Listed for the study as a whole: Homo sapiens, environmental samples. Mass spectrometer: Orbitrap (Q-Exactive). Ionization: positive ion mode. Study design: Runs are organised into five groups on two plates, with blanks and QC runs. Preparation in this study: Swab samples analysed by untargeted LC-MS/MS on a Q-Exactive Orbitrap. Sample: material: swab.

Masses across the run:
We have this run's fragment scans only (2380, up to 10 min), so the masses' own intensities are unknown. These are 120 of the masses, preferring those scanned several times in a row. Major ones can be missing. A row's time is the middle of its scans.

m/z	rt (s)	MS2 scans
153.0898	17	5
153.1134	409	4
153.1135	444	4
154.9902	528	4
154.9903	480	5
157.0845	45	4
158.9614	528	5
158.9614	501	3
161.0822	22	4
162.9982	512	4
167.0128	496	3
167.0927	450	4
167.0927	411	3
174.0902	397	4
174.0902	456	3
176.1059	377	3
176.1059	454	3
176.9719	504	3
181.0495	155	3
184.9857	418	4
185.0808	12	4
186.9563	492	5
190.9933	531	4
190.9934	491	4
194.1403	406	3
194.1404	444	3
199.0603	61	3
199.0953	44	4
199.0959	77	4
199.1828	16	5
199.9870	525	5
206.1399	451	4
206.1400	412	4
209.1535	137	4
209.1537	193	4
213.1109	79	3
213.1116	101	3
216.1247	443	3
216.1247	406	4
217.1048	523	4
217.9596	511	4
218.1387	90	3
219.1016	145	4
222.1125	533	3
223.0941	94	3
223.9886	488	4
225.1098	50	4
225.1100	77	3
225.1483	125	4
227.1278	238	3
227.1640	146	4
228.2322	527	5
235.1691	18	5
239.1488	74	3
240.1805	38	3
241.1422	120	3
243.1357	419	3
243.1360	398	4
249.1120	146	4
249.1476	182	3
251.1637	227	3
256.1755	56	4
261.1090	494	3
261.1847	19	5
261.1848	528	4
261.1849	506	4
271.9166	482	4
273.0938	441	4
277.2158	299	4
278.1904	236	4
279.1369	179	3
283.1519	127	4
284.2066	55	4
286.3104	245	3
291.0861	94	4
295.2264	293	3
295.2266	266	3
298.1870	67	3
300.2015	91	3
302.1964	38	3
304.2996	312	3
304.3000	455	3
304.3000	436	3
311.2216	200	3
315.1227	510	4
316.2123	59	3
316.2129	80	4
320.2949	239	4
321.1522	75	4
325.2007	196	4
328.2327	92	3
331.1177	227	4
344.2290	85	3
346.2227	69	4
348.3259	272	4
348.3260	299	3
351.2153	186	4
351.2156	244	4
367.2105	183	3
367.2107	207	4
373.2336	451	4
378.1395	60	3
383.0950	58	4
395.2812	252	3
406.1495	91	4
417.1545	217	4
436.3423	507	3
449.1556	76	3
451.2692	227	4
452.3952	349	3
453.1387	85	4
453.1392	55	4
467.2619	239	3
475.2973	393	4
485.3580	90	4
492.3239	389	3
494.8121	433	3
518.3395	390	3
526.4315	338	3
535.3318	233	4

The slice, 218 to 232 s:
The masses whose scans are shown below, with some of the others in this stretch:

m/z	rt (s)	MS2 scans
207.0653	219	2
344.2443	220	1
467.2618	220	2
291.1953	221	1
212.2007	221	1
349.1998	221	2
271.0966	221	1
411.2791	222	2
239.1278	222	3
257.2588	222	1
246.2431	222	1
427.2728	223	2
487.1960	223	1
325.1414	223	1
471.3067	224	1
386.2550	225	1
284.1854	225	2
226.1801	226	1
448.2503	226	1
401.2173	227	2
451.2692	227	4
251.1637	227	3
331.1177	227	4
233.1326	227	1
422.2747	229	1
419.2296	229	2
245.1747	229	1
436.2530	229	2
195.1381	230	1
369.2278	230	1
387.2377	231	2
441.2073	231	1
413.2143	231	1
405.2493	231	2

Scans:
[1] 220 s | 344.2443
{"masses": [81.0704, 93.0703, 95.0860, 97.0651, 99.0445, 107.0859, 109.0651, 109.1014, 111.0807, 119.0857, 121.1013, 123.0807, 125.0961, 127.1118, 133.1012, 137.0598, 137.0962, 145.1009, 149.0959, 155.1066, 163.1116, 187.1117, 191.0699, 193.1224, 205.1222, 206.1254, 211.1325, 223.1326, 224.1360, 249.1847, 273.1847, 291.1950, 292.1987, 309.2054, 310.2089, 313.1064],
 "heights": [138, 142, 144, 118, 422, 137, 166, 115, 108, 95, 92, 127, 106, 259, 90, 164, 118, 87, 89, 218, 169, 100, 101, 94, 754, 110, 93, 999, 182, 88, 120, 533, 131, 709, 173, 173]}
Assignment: Likely formula C18H30O5 ([M+NH4]+, ion C18H34NO5+). (p = 0.91).
Peaks:
  81.0704 = C6H9+
  93.0703 = C7H9+
  95.0860 = C7H11+
  97.0651 = C6H9O+
  99.0445 = C5H7O2+
  107.0859 = C8H11+
  109.0651 = C7H9O+
  109.1014 = C8H13+
  111.0807 = C7H11O+
  119.0857 = C9H11+
  121.1013 = C9H13+
  123.0807 = C8H11O+
  127.1118 = C8H15O+
  133.1012 = C10H13+
  137.0598 = C8H9O2+
  137.0962 = C9H13O+
  145.1009 = C11H13+
  149.0959 = C10H13O+
  155.1066 = C9H15O2+
  163.1116 = C11H15O+
  187.1117 = C13H15O+
  211.1325 = C12H19O3+
  249.1847 = C16H25O2+
  273.1847 = C18H25O2+
  291.1950 = C18H27O3+ loss of 2 H2O + NH3
  309.2054 = C18H29O4+ loss of H2O + NH3

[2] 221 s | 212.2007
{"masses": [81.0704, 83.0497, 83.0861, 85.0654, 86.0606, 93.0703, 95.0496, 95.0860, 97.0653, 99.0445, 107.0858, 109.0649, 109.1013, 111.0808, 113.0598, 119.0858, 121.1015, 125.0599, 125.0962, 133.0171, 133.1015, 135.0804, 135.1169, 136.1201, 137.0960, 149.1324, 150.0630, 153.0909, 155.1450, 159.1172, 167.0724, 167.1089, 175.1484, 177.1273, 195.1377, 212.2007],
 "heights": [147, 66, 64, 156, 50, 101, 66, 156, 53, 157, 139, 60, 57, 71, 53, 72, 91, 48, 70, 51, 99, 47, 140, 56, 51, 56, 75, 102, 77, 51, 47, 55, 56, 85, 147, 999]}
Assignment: Likely formula C13H25NO ([M+H]+, ion C13H26NO+).

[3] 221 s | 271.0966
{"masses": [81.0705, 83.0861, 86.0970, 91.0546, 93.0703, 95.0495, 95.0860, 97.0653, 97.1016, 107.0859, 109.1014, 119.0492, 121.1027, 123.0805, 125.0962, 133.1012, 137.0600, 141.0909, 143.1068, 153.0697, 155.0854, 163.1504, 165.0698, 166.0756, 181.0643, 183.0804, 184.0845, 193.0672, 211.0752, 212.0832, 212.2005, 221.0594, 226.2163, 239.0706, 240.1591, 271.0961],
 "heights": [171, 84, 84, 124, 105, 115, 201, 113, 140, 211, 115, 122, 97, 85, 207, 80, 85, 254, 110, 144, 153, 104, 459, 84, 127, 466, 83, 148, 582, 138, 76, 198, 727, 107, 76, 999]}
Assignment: Neutral losses: CH4O to 239.0706, C2H4O2 to 211.0752. By mass alone: 155.0854 C12H11+, 133.1012 C10H13+, 123.0805 C8H11O+, 107.0859 C8H11+, 97.1016 C7H13+, 97.0653 C6H9O+, 95.0495 C6H7O+, 93.0703 C7H9+, 91.0546 C7H7+, 86.0970 C5H12N+, 83.0861 C6H11+, 81.0705 C6H9+. Possible markers: 91.0546 (benzyl or tropylium). Formula: undetermined. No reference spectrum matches.

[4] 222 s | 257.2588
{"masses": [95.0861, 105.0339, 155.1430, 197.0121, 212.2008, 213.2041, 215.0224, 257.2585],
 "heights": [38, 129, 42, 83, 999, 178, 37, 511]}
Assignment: [M+H]+ of C15H32N2O, probably N-[3-(dimethylamino)propyl]decanamide, CCCCCCCCCC(=O)NCCCN(C)C. (p = 0.76). Likely class: Fatty Acyls.
Peaks:
  155.1430 = C10H19O+
  212.2008 = C13H26NO+ loss of C2H7N
  257.2585 = precursor
Structure candidates for C15H32N2O [M+H]+, most likely first:
  N-[3-(dimethylamino)propyl]decanamide, CCCCCCCCCC(=O)NCCCN(C)C, p=76%
  something else, p=24%

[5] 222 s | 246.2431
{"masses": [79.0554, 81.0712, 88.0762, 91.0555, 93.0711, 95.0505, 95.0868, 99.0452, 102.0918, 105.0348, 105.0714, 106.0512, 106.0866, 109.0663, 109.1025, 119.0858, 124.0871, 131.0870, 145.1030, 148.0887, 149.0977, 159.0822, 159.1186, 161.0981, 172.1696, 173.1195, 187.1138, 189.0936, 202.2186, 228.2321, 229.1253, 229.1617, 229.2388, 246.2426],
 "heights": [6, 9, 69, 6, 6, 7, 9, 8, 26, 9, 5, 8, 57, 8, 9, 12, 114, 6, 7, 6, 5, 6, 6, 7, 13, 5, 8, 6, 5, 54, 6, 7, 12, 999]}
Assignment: Composition C14H32NO2+; not identified further. (p = 0.97).
Peaks:
  172.1696 = C10H22NO+ loss of C4H10O
  228.2321 = C14H30NO+ loss of H2O
  246.2426 = precursor

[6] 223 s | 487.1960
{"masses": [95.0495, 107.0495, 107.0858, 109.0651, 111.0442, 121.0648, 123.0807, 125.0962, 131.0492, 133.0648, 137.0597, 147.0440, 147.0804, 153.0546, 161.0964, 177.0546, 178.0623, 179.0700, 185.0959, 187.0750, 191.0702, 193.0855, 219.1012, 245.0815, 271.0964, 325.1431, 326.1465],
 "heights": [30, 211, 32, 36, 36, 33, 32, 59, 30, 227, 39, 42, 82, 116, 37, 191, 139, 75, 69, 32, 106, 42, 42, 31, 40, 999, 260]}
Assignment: Ion formula probably C26H31O9+. A better scan would help confirm this. (p = 0.73).
Peaks:
  107.0495 = C7H7O+
  133.0648 = C9H9O+
  147.0440 = C9H7O2+
  147.0804 = C10H11O+
  153.0546 = C8H9O3+
  177.0546 = C10H9O3+
  178.0623 = C10H10O3+•
  179.0700 = C10H11O3+
  185.0959 = C13H13O+
  191.0702 = C11H11O3+
  193.0855 = C11H13O3+
  219.1012 = C13H15O3+
  325.1431 = C20H21O4+

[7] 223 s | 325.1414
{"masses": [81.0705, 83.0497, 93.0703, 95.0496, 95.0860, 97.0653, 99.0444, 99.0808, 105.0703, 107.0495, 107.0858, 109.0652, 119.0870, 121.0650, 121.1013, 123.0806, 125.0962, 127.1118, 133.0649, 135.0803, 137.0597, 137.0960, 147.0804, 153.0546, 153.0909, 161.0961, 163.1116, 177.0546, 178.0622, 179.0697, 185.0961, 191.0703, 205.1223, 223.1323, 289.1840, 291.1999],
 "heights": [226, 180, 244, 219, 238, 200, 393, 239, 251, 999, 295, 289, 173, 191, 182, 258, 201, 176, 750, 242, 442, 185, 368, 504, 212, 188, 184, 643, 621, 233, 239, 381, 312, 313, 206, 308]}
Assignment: Ranked ion formulas (unconfirmed): C13H26O7P+, score 0.59. If right, neutral C13H25O7P, [M+H]+. Under C13H26O7P+: peaks explained: 223.1323 C13H19O3+, 191.0703 C11H11O3+, 179.0697 C10H11O3+, 177.0546 C10H9O3+, 163.1116 C11H15O+, 161.0961 C11H13O+, 153.0909 C9H13O2+, 153.0546 C8H9O3+, 147.0804 C10H11O+, 137.0960 C9H13O+, 137.0597 C8H9O2+, 135.0803 C9H11O+, 133.0649 C9H9O+, 127.1118 C8H15O+, 123.0806 C8H11O+, 121.1013 C9H13+, 121.0650 C8H9O+, 109.0652 C7H9O+, 107.0858 C8H11+, 107.0495 C7H7O+, 105.0703 C8H9+, 99.0808 C6H11O+, 99.0444 C5H7O2+, 97.0653 C6H9O+, 95.0860 C7H11+, 95.0496 C6H7O+, 93.0703 C7H9+, 83.0497 C5H7O+, 81.0705 C6H9+. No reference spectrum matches.

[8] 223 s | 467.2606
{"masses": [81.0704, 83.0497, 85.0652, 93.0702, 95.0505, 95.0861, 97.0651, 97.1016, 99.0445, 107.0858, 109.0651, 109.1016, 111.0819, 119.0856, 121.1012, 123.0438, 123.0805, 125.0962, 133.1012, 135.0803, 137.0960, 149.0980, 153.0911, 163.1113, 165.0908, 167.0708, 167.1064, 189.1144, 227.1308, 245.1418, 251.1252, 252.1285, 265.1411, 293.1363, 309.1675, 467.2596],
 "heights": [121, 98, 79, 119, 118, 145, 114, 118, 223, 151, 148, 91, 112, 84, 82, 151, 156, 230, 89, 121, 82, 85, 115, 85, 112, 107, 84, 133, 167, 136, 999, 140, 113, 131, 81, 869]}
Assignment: Ion formula probably C23H40NaO8+. The call may need more than this one scan. (p = 0.64).
Peaks:
  81.0704 = C6H9+
  83.0497 = C5H7O+
  85.0652 = C5H9O+
  93.0702 = C7H9+
  95.0861 = C7H11+
  97.0651 = C6H9O+
  97.1016 = C7H13+
  99.0445 = C5H7O2+
  107.0858 = C8H11+
  109.0651 = C7H9O+
  109.1016 = C8H13+
  119.0856 = C9H11+
  121.1012 = C9H13+
  123.0438 = C7H7O2+
  123.0805 = C8H11O+
  133.1012 = C10H13+
  135.0803 = C9H11O+
  137.0960 = C9H13O+
  153.0911 = C9H13O2+
  163.1113 = C11H15O+
  165.0908 = C10H13O2+
  167.0708 = C9H11O3+
  167.1064 = C10H15O2+
  251.1252 = C12H20NaO4+
  265.1411 = C13H22NaO4+
  293.1363 = C14H22NaO5+
  309.1675 = C15H26NaO5+
  467.2596 = precursor

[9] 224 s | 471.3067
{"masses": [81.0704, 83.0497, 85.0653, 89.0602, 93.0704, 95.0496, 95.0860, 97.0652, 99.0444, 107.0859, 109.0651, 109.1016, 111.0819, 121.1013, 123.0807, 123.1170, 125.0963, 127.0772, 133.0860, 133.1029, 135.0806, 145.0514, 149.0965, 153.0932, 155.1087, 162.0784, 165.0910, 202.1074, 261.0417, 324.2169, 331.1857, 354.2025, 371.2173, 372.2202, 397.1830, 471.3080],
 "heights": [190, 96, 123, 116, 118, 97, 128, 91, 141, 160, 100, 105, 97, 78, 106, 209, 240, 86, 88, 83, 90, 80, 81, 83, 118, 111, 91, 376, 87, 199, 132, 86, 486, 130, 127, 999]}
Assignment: Ion formula probably C24H43N2O7+. A better scan would help confirm this. (p = 0.76).
Peaks:
  81.0704 = C6H9+
  83.0497 = C5H7O+
  85.0653 = C5H9O+
  93.0704 = C7H9+
  95.0496 = C6H7O+
  95.0860 = C7H11+
  97.0652 = C6H9O+
  99.0444 = C5H7O2+
  107.0859 = C8H11+
  109.0651 = C7H9O+
  109.1016 = C8H13+
  121.1013 = C9H13+
  123.0807 = C8H11O+
  123.1170 = C9H15+
  135.0806 = C9H11O+
  149.0965 = C10H13O+
  162.0784 = C9H10N2O+•
  165.0910 = C10H13O2+
  202.1074 = C9H16NO4+
  324.2169 = C18H30NO4+
  331.1857 = C15H27N2O6+
  354.2025 = C19H30O6+•
  371.2173 = C18H31N2O6+
  471.3080 = precursor

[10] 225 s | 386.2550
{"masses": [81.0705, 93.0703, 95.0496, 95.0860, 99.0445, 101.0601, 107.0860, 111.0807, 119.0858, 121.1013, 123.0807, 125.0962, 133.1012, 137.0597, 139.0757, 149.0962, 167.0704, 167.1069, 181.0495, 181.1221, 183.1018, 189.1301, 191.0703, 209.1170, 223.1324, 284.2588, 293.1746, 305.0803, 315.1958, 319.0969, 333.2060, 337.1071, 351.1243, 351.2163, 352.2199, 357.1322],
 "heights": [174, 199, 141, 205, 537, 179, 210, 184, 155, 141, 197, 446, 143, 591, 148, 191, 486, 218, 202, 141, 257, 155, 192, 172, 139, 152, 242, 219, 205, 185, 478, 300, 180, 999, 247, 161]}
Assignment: Likely formula C20H32O6 ([M+NH4]+, ion C20H36NO6+). A better scan would help confirm this. (p = 0.81).
Peaks:
  81.0705 = C6H9+
  93.0703 = C7H9+
  95.0496 = C6H7O+
  95.0860 = C7H11+
  99.0445 = C5H7O2+
  101.0601 = C5H9O2+
  107.0860 = C8H11+
  111.0807 = C7H11O+
  119.0858 = C9H11+
  121.1013 = C9H13+
  123.0807 = C8H11O+
  133.1012 = C10H13+
  137.0597 = C8H9O2+
  139.0757 = C8H11O2+
  149.0962 = C10H13O+
  167.0704 = C9H11O3+
  167.1069 = C10H15O2+
  181.0495 = C9H9O4+
  181.1221 = C11H17O2+
  183.1018 = C10H15O3+
  191.0703 = C11H11O3+
  209.1170 = C12H17O3+
  223.1324 = C13H19O3+
  284.2588 = C17H34NO2+
  293.1746 = C17H25O4+
  315.1958 = C20H27O3+
  333.2060 = C20H29O4+ loss of 2 H2O + NH3
  351.2163 = C20H31O5+ loss of H2O + NH3

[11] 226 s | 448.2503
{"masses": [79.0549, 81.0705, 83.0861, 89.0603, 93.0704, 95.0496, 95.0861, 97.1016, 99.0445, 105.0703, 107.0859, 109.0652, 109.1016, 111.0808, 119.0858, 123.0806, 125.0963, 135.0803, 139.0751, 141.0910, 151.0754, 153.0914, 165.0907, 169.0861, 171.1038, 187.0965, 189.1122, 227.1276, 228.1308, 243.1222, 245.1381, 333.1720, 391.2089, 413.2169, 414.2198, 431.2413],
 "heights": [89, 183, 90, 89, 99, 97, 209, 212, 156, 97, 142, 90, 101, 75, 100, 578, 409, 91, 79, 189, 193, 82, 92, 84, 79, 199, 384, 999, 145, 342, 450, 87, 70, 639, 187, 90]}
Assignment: By mass alone: 123.0806 C8H11O+, 119.0858 C9H11+, 111.0808 C7H11O+, 109.1016 C8H13+, 109.0652 C7H9O+, 107.0859 C8H11+, 105.0703 C8H9+, 99.0445 C5H7O2+, 97.1016 C7H13+, 95.0861 C7H11+, 95.0496 C6H7O+, 93.0704 C7H9+, 89.0603 C4H9O2+, 83.0861 C6H11+, 81.0705 C6H9+, 79.0549 C6H7+. Formula: undetermined. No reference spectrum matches.

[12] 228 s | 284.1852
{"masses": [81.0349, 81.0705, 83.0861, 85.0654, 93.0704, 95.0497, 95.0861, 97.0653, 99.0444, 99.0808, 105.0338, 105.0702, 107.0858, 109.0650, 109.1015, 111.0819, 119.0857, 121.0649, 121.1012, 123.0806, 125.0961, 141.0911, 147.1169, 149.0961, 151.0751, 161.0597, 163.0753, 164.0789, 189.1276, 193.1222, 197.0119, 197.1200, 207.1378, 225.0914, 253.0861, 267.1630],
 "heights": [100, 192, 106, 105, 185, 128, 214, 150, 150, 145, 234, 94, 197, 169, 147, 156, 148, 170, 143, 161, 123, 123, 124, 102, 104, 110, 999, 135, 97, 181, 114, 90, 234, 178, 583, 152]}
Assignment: Likely formula C15H22O4 ([M+NH4]+, ion C15H26NO4+). (p = 0.81).
Peaks:
  81.0705 = C6H9+
  83.0861 = C6H11+
  85.0654 = C5H9O+
  93.0704 = C7H9+
  95.0497 = C6H7O+
  95.0861 = C7H11+
  97.0653 = C6H9O+
  99.0444 = C5H7O2+
  99.0808 = C6H11O+
  105.0338 = C7H5O+
  105.0702 = C8H9+
  107.0858 = C8H11+
  109.0650 = C7H9O+
  109.1015 = C8H13+
  119.0857 = C9H11+
  121.0649 = C8H9O+
  121.1012 = C9H13+
  123.0806 = C8H11O+
  141.0911 = C8H13O2+
  147.1169 = C11H15+
  149.0961 = C10H13O+
  151.0751 = C9H11O2+
  189.1276 = C13H17O+
  193.1222 = C12H17O2+ loss of C3H9NO2
  207.1378 = C13H19O2+ loss of C2H7NO2

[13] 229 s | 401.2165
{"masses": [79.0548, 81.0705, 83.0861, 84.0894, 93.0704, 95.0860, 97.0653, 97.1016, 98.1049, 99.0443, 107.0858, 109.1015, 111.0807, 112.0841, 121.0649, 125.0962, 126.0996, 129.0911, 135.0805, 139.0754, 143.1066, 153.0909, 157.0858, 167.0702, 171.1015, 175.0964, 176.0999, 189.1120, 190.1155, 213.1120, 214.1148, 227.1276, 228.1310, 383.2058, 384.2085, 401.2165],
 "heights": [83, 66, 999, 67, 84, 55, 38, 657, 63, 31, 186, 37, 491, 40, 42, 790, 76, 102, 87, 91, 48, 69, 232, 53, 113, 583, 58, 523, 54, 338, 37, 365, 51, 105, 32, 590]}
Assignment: Ion formula probably C20H33O8+. (p = 0.70).
Peaks:
  79.0548 = C6H7+
  81.0705 = C6H9+
  83.0861 = C6H11+
  93.0704 = C7H9+
  95.0860 = C7H11+
  97.1016 = C7H13+
  107.0858 = C8H11+
  111.0807 = C7H11O+
  121.0649 = C8H9O+
  129.0911 = C7H13O2+
  135.0805 = C9H11O+
  139.0754 = C8H11O2+
  143.1066 = C8H15O2+
  153.0909 = C9H13O2+
  157.0858 = C8H13O3+
  167.0702 = C9H11O3+
  171.1015 = C9H15O3+
  175.0964 = C8H15O4+
  189.1120 = C9H17O4+
  213.1120 = C11H17O4+
  227.1276 = C12H19O4+
  383.2058 = C20H31O7+ loss of H2O
  401.2165 = precursor

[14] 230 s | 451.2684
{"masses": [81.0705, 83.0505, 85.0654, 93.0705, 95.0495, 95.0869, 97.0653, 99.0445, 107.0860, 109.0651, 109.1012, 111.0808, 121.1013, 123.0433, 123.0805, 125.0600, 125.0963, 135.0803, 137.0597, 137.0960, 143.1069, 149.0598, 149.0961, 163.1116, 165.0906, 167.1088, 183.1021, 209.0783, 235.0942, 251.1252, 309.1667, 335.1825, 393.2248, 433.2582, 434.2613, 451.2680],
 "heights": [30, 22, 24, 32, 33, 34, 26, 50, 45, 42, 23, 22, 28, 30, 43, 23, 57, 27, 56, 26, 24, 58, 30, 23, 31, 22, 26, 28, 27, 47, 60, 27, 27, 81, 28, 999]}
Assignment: Neutral losses: H2O to 433.2582. By mass alone: 143.1069 C8H15O2+, 125.0600 C7H9O2+, 123.0805 C8H11O+, 121.1013 C9H13+, 111.0808 C7H11O+, 109.1012 C8H13+, 109.0651 C7H9O+, 107.0860 C8H11+, 99.0445 C5H7O2+, 97.0653 C6H9O+, 95.0495 C6H7O+, 93.0705 C7H9+, 85.0654 C5H9O+, 81.0705 C6H9+. Ranked ion formulas (unconfirmed): C23H40NaO7+, score 0.26. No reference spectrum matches.

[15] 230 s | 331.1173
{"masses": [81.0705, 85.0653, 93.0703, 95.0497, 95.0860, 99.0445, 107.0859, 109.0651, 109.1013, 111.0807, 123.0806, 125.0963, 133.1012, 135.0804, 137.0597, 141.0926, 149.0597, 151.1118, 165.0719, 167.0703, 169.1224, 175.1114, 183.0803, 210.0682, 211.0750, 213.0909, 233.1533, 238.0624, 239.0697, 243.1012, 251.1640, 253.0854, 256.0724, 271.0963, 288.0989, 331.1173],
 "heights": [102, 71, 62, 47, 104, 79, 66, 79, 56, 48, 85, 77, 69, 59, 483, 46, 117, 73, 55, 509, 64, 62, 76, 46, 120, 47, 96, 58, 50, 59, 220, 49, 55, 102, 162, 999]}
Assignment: Likely formula C18H18O6 ([M+H]+, ion C18H19O6+). (p = 0.80).
Peaks:
  81.0705 = C6H9+
  85.0653 = C5H9O+
  93.0703 = C7H9+
  95.0497 = C6H7O+
  95.0860 = C7H11+
  99.0445 = C5H7O2+
  107.0859 = C8H11+
  109.0651 = C7H9O+
  109.1013 = C8H13+
  111.0807 = C7H11O+
  123.0806 = C8H11O+
  133.1012 = C10H13+
  135.0804 = C9H11O+
  137.0597 = C8H9O2+
  149.0597 = C9H9O2+
  151.1118 = C10H15O+
  167.0703 = C9H11O3+
  175.1114 = C12H15O+
  183.0803 = C13H11O+
  211.0750 = C14H11O2+
  213.0909 = C14H13O2+
  238.0624 = C15H10O3+•
  239.0697 = C15H11O3+ loss of C3H8O3
  243.1012 = C15H15O3+ loss of C3H4O3
  253.0854 = C16H13O3+ loss of C2H6O3
  256.0724 = C15H12O4+•
  271.0963 = C16H15O4+ loss of C2H4O2
  288.0989 = C16H16O5+•
  331.1173 = precursor

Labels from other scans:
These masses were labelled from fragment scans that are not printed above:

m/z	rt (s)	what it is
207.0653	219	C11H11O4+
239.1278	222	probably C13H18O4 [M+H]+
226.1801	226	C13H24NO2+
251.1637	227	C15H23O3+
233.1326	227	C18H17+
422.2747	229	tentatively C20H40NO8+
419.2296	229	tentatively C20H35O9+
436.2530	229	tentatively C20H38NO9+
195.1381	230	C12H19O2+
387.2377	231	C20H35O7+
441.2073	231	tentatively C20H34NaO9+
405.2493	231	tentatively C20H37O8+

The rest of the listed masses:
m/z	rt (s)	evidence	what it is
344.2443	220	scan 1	probably C18H30O5 [M+NH4]+
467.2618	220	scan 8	tentatively C23H40NaO8+
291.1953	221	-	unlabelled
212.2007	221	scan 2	probably C13H25NO [M+H]+
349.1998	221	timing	probably [M+Na]+ of the molecule that gives 344.2443 (C18H30O5)
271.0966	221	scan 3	unlabelled
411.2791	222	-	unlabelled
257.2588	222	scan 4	likely N-[3-(dimethylamino)propyl]decanamide, C15H32N2O [M+H]+, usually a lab contaminant
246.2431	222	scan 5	C14H32NO2+
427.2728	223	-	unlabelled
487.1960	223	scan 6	tentatively C26H31O9+
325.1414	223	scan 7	unlabelled
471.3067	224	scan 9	tentatively C24H43N2O7+
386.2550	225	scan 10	probably C20H32O6 [M+NH4]+
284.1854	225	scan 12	probably C15H22O4 [M+NH4]+
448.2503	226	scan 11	unlabelled
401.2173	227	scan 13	tentatively C20H33O8+
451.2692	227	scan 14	unlabelled
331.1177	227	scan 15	probably C18H18O6 [M+H]+
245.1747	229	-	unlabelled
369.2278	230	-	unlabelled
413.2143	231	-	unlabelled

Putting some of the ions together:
- At 220 s, 2 masses probably come from one molecule, C18H30O5: 344.2443 [M+NH4]+ and 349.1998 [M+Na]+.